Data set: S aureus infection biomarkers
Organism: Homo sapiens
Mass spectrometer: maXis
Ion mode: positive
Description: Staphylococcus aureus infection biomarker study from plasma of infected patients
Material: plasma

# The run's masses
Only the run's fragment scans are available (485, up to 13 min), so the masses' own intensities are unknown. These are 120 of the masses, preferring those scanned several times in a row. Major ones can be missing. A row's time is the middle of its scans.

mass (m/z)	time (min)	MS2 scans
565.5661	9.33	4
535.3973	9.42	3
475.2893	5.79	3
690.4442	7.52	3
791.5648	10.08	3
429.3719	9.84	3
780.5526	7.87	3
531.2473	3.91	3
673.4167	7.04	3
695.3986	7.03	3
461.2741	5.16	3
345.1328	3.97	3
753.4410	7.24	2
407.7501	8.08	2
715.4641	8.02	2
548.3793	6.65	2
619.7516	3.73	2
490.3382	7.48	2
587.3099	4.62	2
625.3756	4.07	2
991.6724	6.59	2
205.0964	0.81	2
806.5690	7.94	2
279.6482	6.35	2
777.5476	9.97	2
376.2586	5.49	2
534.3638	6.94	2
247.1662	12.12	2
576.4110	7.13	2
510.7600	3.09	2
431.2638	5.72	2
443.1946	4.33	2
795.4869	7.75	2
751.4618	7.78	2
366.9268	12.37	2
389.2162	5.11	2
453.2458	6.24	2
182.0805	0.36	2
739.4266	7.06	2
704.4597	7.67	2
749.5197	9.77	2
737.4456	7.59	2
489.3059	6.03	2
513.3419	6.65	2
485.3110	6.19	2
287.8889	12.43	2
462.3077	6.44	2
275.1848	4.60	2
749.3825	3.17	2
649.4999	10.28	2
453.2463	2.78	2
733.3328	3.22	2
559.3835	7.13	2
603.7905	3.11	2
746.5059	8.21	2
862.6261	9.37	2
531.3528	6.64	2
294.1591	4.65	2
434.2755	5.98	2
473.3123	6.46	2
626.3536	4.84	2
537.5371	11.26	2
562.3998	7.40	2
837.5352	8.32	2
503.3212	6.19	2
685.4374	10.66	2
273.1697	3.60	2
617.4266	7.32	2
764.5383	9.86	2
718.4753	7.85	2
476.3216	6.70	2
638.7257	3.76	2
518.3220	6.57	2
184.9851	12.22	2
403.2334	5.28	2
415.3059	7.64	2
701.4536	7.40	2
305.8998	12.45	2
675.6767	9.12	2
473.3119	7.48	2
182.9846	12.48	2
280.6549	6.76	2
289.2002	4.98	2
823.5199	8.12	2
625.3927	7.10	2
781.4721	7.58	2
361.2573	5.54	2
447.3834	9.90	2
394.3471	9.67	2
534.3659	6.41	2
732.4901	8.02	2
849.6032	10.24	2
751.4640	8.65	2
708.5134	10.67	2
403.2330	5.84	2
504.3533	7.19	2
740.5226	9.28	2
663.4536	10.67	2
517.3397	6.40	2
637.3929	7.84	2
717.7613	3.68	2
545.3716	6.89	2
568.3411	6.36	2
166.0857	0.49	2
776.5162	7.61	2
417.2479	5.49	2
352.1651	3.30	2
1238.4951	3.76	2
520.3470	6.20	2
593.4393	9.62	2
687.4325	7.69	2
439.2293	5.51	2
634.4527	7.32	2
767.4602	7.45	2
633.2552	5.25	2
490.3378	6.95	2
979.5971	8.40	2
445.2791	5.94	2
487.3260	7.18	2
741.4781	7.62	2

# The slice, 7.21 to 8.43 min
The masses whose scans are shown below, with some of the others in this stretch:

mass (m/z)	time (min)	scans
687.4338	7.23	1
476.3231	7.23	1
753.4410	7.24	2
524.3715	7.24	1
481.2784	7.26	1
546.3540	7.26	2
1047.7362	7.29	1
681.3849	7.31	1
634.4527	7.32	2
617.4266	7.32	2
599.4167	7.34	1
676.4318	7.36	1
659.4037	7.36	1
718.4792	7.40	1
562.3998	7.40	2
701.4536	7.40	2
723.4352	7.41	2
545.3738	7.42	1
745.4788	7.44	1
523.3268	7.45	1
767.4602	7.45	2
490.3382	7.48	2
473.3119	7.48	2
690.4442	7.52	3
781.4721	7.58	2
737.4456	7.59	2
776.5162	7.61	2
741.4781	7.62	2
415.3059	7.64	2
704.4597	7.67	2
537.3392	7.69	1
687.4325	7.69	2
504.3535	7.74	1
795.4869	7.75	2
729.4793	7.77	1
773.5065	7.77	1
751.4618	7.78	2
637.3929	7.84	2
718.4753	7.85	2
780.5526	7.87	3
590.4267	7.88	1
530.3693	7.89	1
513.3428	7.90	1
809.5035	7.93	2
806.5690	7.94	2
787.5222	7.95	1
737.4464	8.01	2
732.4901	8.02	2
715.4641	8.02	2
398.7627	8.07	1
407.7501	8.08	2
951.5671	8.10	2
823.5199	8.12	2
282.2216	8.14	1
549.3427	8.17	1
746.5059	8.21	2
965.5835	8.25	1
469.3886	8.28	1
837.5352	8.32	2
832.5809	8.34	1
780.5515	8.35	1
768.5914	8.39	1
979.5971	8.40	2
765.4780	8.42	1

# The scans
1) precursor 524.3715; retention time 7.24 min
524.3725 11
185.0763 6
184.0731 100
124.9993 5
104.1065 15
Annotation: Fragments are those of a lysophosphatidylcholine. Mass fits LPC 18:0, C26H54NO7P, as [M+H]+.
Fragment ions:
104.1065 C5H14NO+
124.9993 C2H6O4P+
184.0731 C5H15NO4P+
524.3725 C26H55NO7P+ precursor

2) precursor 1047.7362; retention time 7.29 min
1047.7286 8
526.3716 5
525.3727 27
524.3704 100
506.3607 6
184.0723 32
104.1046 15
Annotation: Appears at about the same time as scan 1, and the two masses fit one molecule, C26H54NO7P, as [M+H]+ there and [2M+H]+ here. That would make the ion C52H109N2O14P2+.

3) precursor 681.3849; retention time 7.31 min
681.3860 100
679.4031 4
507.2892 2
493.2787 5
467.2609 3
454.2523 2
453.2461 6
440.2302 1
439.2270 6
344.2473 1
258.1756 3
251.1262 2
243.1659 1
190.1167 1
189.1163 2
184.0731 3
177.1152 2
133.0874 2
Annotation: Not annotated.

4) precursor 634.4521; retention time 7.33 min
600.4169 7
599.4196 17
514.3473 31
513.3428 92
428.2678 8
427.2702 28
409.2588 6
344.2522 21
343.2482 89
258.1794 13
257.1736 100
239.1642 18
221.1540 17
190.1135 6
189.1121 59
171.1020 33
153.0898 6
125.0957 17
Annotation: Best ion formula, uncertain: C33H64NO10+. (p = 0.69).
Fragment ions:
125.0957 C8H13O+
153.0898 C9H13O2+
171.1020 C9H15O3+
189.1121 C9H17O4+
221.1540 C14H21O2+
239.1642 C14H23O3+
257.1736 C14H25O4+
343.2482 C19H35O5+

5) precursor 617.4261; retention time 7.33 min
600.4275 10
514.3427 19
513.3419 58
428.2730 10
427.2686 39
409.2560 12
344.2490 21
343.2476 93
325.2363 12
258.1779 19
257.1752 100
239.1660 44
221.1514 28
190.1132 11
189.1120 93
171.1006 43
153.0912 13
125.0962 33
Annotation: Likely formula C33H60O10 ([M+H]+, ion C33H61O10+). (p = 0.79).
Chance of each structure for C33H60O10 [M+H]+:
CC(C)(CO)COC(=O)CCCCCCCC(=O)OCC(C)(C)COC(=O)CCCCCCCC(=O)OCC(C)(C)CO (in silico) 0.10
not listed 0.90
Fragment ions:
125.0962 C8H13O+
153.0912 C9H13O2+
171.1006 C9H15O3+
189.1120 C9H17O4+
221.1514 C14H21O2+
257.1752 C14H25O4+
325.2363 C19H33O4+
343.2476 C19H35O5+
427.2686 C23H39O7+
513.3419 C28H49O8+

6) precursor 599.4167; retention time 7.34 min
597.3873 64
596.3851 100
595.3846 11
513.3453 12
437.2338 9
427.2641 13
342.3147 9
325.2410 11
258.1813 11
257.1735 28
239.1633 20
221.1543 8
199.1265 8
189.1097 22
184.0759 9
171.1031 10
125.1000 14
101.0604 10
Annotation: Comes out with scan 5, and the two masses fit one molecule, C33H60O10, as [M+H]+ there and [M+H-H2O]+ here. So this ion is probably C33H59O9+.

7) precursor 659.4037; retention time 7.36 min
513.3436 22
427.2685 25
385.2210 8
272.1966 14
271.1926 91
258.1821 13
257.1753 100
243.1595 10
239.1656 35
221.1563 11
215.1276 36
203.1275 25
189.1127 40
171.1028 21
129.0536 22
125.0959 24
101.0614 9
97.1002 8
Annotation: Candidate ion formulas, none certain: C40H55N2O6+, score 0.30. Losses from the precursor: C6H10O4 to 513.3436. By mass alone: 97.1002 C7H13+.

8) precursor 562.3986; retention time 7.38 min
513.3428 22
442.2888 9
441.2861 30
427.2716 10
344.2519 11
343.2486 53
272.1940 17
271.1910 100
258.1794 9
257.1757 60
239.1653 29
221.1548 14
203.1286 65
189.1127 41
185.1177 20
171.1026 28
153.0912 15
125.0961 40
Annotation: Ion formula C29H56NO9+; adduct and structure open. (p = 0.99). Likely class: Fatty Acyls.
Fragment ions:
125.0961 C8H13O+
153.0912 C9H13O2+
171.1026 C12H13N+•
185.1177 C10H17O3+
189.1127 C9H17O4+
203.1286 C13H17NO+•
239.1653 C17H21N+•
257.1757 C17H23NO+•
271.1910 C15H27O4+
343.2486 C19H35O5+
513.3428 C28H49O8+

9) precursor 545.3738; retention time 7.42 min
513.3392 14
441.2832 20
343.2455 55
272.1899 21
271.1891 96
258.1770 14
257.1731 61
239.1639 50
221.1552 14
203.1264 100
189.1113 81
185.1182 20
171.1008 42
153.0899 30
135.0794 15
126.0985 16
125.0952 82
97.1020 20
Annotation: Best ion formula, uncertain: C29H53O9+. (p = 0.65).
Fragment ions:
97.1020 C7H13+
125.0952 C8H13O+
135.0794 C9H11O+
153.0899 C9H13O2+
171.1008 C9H15O3+
189.1113 C9H17O4+
203.1264 C10H19O4+
239.1639 C14H23O3+
257.1731 C14H25O4+
271.1891 C15H27O4+
343.2455 C19H35O5+
441.2832 C24H41O7+
513.3392 C28H49O8+

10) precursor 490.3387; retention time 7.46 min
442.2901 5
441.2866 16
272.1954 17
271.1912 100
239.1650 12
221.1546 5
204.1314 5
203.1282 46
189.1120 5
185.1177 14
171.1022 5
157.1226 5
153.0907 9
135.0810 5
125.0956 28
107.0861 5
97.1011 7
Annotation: Likely formula C25H44O8 ([M+NH4]+, ion C25H48NO8+). (p = 0.99). Likely class: Fatty Acyls.
Chance of each structure for C25H44O8 [M+NH4]+:
COC(=O)CCCCCCCC(=O)OCC(C)(C)COC(=O)CCCCCCCC(=O)OC (in silico) 0.17
not listed 0.83
Fragment ions:
97.1011 C7H13+
107.0861 C8H11+
125.0956 C8H13O+
135.0810 C9H11O+
153.0907 C9H13O2+
157.1226 C9H17O2+
185.1177 C10H17O3+
189.1120 C9H17O4+
203.1282 C10H19O4+
239.1650 C17H21N+•
271.1912 C15H27O4+

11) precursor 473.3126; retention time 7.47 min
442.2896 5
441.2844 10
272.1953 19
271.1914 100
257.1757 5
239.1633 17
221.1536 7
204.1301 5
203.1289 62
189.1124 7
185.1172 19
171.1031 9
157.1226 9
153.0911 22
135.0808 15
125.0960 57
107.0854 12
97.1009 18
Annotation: Elutes with scan 10, and the two masses fit one molecule, C25H44O8, as [M+NH4]+ there and [M+H]+ here. That would make the ion C25H45O8+.

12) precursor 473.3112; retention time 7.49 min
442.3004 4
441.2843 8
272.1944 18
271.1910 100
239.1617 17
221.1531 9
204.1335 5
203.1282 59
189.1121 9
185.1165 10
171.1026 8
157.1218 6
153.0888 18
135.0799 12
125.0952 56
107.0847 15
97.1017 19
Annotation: Elutes with scan 10, and together they fit one molecule, C25H44O8, as [M+NH4]+ there and [M+H]+ here. That would make the ion C25H45O8+.
Fragment ions:
97.1017 C7H13+
107.0847 C8H11+
125.0952 C8H13O+
135.0799 C9H11O+
157.1218 C9H17O2+
185.1165 C10H17O3+
189.1121 C9H17O4+
203.1282 C10H19O4+
221.1531 C14H21O2+
239.1617 C14H23O3+
271.1910 C15H27O4+
441.2843 C24H41O7+

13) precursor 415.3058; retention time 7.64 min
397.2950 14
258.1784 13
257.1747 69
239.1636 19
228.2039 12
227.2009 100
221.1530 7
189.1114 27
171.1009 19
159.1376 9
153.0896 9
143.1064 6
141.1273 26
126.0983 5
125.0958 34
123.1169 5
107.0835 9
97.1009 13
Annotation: Likely formula C23H42O6 ([M+H]+, ion C23H43O6+). (p = 0.98). Likely class: Fatty Acyls.
Chance of each structure for C23H42O6 [M+H]+:
CCCCCCCCC(=O)OCC(C)(C)COC(=O)CCCCCCCC(=O)O (in silico) 0.15
CC(CC(=O)OCC(C)(C)COC(=O)CC(C)CC(C)(C)C(=O)O)CC(C)(C)C (in silico) 0.05
not listed 0.80
Fragment ions:
97.1009 C7H13+
123.1169 C9H15+
125.0958 C8H13O+
141.1273 C9H17O+
143.1064 C8H15O2+
153.0896 C9H13O2+
159.1376 C9H19O2+
171.1009 C9H15O3+
189.1114 C9H17O4+
221.1530 C14H21O2+
227.2009 C14H27O2+
239.1636 C14H23O3+
257.1747 C14H25O4+
397.2950 C23H41O5+

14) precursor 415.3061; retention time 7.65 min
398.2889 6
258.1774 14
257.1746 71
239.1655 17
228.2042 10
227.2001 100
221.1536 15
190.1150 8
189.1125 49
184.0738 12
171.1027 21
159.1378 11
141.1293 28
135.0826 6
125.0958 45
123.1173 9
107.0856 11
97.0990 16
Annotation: Likely formula C23H42O6 ([M+H]+, ion C23H43O6+). (p = 0.98).
Chance of each structure for C23H42O6 [M+H]+:
CCCCCCCCC(=O)OCC(C)(C)COC(=O)CCCCCCCC(=O)O (in silico) 0.15
CC(CC(=O)OCC(C)(C)COC(=O)CC(C)CC(C)(C)C(=O)O)CC(C)(C)C (in silico) 0.05
not listed 0.80
Fragment ions:
107.0856 C8H11+
123.1173 C9H15+
125.0958 C8H13O+
159.1378 C9H19O2+
189.1125 C9H17O4+
221.1536 C14H21O2+
227.2001 C14H27O2+
257.1746 C14H25O4+

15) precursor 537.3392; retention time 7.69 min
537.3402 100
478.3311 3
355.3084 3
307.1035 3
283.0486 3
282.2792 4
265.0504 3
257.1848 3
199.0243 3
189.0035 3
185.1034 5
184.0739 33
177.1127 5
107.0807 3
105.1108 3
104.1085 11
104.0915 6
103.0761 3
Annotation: By mass alone: 107.0807 C3H11N2O2+, 103.0761 C5H11O2+.

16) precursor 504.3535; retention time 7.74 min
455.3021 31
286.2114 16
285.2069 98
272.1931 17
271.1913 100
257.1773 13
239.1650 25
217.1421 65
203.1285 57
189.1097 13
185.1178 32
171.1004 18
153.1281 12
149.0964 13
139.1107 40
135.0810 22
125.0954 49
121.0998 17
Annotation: By mass alone: 149.0964 C10H13O+, 135.0810 C9H11O+.

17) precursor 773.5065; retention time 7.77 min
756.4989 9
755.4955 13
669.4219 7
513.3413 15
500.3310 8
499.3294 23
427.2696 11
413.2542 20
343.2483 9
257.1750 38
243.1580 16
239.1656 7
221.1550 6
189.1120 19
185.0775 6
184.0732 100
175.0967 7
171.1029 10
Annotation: Losses from the precursor: H2O to 755.4955.

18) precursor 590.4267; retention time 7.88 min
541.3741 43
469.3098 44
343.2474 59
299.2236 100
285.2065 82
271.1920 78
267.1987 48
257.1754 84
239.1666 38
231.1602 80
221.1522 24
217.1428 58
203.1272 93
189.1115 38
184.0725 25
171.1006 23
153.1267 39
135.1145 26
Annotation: Not annotated.

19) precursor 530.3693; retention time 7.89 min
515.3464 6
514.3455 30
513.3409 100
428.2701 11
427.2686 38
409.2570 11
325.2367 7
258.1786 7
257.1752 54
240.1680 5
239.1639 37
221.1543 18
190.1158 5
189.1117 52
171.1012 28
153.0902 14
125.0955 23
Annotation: Best ion formula, uncertain: C28H52NO8+. (p = 0.84).
Fragment ions:
125.0955 C8H13O+
153.0902 C9H13O2+
171.1012 C9H15O3+
189.1117 C9H17O4+
221.1543 C14H21O2+
239.1639 C14H23O3+
257.1752 C14H25O4+
325.2367 C19H33O4+
427.2686 C23H39O7+
513.3409 C28H49O8+

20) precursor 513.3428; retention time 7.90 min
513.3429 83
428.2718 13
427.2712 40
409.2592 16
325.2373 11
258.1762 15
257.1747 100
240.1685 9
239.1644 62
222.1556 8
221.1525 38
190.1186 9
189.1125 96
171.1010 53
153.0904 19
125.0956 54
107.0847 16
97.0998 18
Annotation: Best ion formula, uncertain: C28H49O8+. Possibly formed in the source. (p = 0.90).
Fragment ions:
97.0998 C7H13+
107.0847 C8H11+
125.0956 C8H13O+
153.0904 C9H13O2+
171.1010 C9H15O3+
189.1125 C9H17O4+
221.1525 C14H21O2+
239.1644 C14H23O3+
257.1747 C14H25O4+
325.2373 C19H33O4+
409.2592 C23H37O6+
513.3429 C28H49O8+ precursor

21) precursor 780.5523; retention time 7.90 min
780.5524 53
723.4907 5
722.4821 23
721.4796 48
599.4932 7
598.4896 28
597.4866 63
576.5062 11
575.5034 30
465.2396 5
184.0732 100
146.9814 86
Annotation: Ion formula C42H80NNaO8P+; adduct and structure open. (p = 0.98). Likely class: Glycerophospholipids.
Fragment ions:
146.9814 C2H5NaO4P+
721.4796 C39H71NaO8P+
723.4907 C39H73NaO8P+
780.5524 C42H80NNaO8P+ precursor

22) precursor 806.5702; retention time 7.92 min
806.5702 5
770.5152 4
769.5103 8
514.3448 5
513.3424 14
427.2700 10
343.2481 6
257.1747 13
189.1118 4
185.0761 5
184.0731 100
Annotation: Fragments are those of a phosphatidylcholine. Mass fits PC 38:6, C46H80NO8P, as [M+H]+. Only the total of carbons and double bonds is known.
Fragment ions:
184.0731 C5H15NO4P+
189.1118 C9H17O4+
257.1747 C14H25O4+
343.2481 C19H35O5+
806.5702 C46H81NO8P+ precursor

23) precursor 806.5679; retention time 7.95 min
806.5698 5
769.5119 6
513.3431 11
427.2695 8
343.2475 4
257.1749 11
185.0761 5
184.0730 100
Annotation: Level 3: PC 38:6 | C46H80NO8P | [M+H]+.
Fragment ions:
184.0730 C5H15NO4P+
257.1749 C14H25O4+
343.2475 C19H35O5+
806.5698 C46H81NO8P+ precursor

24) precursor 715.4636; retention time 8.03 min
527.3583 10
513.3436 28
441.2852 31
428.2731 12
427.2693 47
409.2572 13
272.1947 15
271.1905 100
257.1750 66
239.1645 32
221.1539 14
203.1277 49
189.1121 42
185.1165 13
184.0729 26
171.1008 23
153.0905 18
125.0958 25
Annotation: Candidate ion formulas, none certain: C39H63N4O8+, score 0.11.

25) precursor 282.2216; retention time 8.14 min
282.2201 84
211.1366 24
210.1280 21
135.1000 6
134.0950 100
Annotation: Tentatively N-phenyl-4-(2,4,4-trimethylpentan-2-yl)aniline, CC(C)(C)CC(C)(C)c1ccc(Nc2ccccc2)cc1 (C20H27N, [M+H]+). (p = 0.52). Likely class: Benzene and substituted derivatives. A better scan would help confirm this.
Chance of each structure for C20H27N [M+H]+:
N-phenyl-4-(2,4,4-trimethylpentan-2-yl)aniline, CC(C)(C)CC(C)(C)c1ccc(Nc2ccccc2)cc1 0.52
DBDPA, CC(C)(C)c1ccc(Nc2ccc(C(C)(C)C)cc2)cc1 0.09
4-(2-methylheptan-2-yl)-N-phenylaniline, CCCCCC(C)(C)c1ccc(Nc2ccccc2)cc1 0.05
not listed 0.34
Fragment ions:
134.0950 C9H12N+
210.1280 C15H16N+
282.2201 C20H28N+ precursor

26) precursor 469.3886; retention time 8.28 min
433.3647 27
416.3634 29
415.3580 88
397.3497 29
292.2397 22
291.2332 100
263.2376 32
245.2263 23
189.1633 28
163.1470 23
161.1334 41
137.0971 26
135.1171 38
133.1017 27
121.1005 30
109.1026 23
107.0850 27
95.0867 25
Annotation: Best ion formula, uncertain: C28H53O5+. A better scan would help confirm this.

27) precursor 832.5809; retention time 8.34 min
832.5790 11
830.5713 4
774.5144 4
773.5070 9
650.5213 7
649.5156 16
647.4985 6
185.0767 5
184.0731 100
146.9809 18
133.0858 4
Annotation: Best ion formula, uncertain: C46H84NNaO8P+. (p = 0.61). Likely class: Glycerophospholipids.
Fragment ions:
146.9809 C2H5NaO4P+
773.5070 C43H75NaO8P+
832.5790 C46H84NNaO8P+ precursor

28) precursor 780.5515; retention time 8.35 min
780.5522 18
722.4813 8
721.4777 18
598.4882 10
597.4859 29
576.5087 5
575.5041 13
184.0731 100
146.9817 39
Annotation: Best ion formula, uncertain: C42H80NNaO8P+. (p = 0.62).
Fragment ions:
146.9817 C2H5NaO4P+
721.4777 C39H71NaO8P+
780.5522 C42H80NNaO8P+ precursor

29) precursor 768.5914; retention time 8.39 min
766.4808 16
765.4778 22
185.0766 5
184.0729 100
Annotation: ether phosphatidylcholine; PC O-36:4; C44H82NO7P; [M+H]+.
Fragment ions:
184.0729 C5H15NO4P+

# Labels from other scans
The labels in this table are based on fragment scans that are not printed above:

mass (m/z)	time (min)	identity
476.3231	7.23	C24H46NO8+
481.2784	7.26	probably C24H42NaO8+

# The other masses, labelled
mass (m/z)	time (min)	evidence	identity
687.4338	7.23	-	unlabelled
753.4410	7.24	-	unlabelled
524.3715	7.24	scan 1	LPC 18:0, C26H54NO7P [M+H]+
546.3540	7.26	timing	probably [M+Na]+ of the molecule that gives 524.3715 (LPC 18:0)
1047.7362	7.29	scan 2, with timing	probably [2M+H]+ of the molecule that gives 524.3715 (LPC 18:0)
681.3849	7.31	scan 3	unlabelled
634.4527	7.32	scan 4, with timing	probably [M+NH4]+ of the molecule that gives 617.4266 (C33H60O10)
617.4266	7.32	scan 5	probably C33H60O10 [M+H]+
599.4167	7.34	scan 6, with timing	probably [M+H-H2O]+ of the molecule that gives 617.4266 (C33H60O10)
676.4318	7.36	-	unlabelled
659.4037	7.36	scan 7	unlabelled
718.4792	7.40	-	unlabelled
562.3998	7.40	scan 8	C29H56NO9+
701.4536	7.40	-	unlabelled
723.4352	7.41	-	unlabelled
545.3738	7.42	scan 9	tentatively C29H53O9+
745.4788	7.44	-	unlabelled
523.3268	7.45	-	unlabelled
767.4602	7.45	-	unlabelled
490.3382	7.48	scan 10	probably C25H44O8 [M+NH4]+
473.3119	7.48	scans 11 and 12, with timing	probably [M+H]+ of the molecule that gives 490.3382 (C25H44O8)
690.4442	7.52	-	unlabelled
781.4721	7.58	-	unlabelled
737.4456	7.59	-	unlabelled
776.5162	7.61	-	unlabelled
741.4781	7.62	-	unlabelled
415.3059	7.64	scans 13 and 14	probably C23H42O6 [M+H]+
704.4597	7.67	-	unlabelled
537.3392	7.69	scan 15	unlabelled
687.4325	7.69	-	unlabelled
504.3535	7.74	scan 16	unlabelled
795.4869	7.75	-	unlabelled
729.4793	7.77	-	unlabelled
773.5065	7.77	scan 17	unlabelled
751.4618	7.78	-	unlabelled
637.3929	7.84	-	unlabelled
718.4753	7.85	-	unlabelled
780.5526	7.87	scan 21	C42H80NNaO8P+
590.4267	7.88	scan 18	unlabelled
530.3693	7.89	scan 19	tentatively C28H52NO8+
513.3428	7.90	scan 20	tentatively C28H49O8+
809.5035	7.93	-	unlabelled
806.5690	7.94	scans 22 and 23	PC 38:6, C46H80NO8P [M+H]+
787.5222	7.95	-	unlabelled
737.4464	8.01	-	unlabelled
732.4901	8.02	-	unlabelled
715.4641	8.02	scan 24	unlabelled
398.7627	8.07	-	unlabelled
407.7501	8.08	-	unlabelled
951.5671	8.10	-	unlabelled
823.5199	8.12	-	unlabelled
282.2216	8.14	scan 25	tentatively N-phenyl-4-(2,4,4-trimethylpentan-2-yl)aniline, C20H27N [M+H]+, usually a lab contaminant
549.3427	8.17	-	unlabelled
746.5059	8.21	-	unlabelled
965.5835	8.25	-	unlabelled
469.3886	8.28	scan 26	tentatively C28H53O5+
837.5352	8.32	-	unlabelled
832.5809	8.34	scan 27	tentatively C46H84NNaO8P+
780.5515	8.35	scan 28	tentatively C42H80NNaO8P+
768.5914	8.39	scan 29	PC O-36:4, C44H82NO7P [M+H]+
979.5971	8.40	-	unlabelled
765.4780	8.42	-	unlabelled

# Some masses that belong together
- At 7.24 min, 3 masses probably come from one molecule, LPC 18:0 (C26H54NO7P): 524.3715 [M+H]+, 546.3540 [M+Na]+ and 1047.7362 [2M+H]+.
- At 7.32 min, 3 masses probably come from one molecule, C33H60O10: 617.4266 [M+H]+, 634.4527 [M+NH4]+ and 599.4167 [M+H-H2O]+.
- At 7.48 min, 2 masses probably come from one molecule, C25H44O8: 490.3382 [M+NH4]+ and 473.3119 [M+H]+.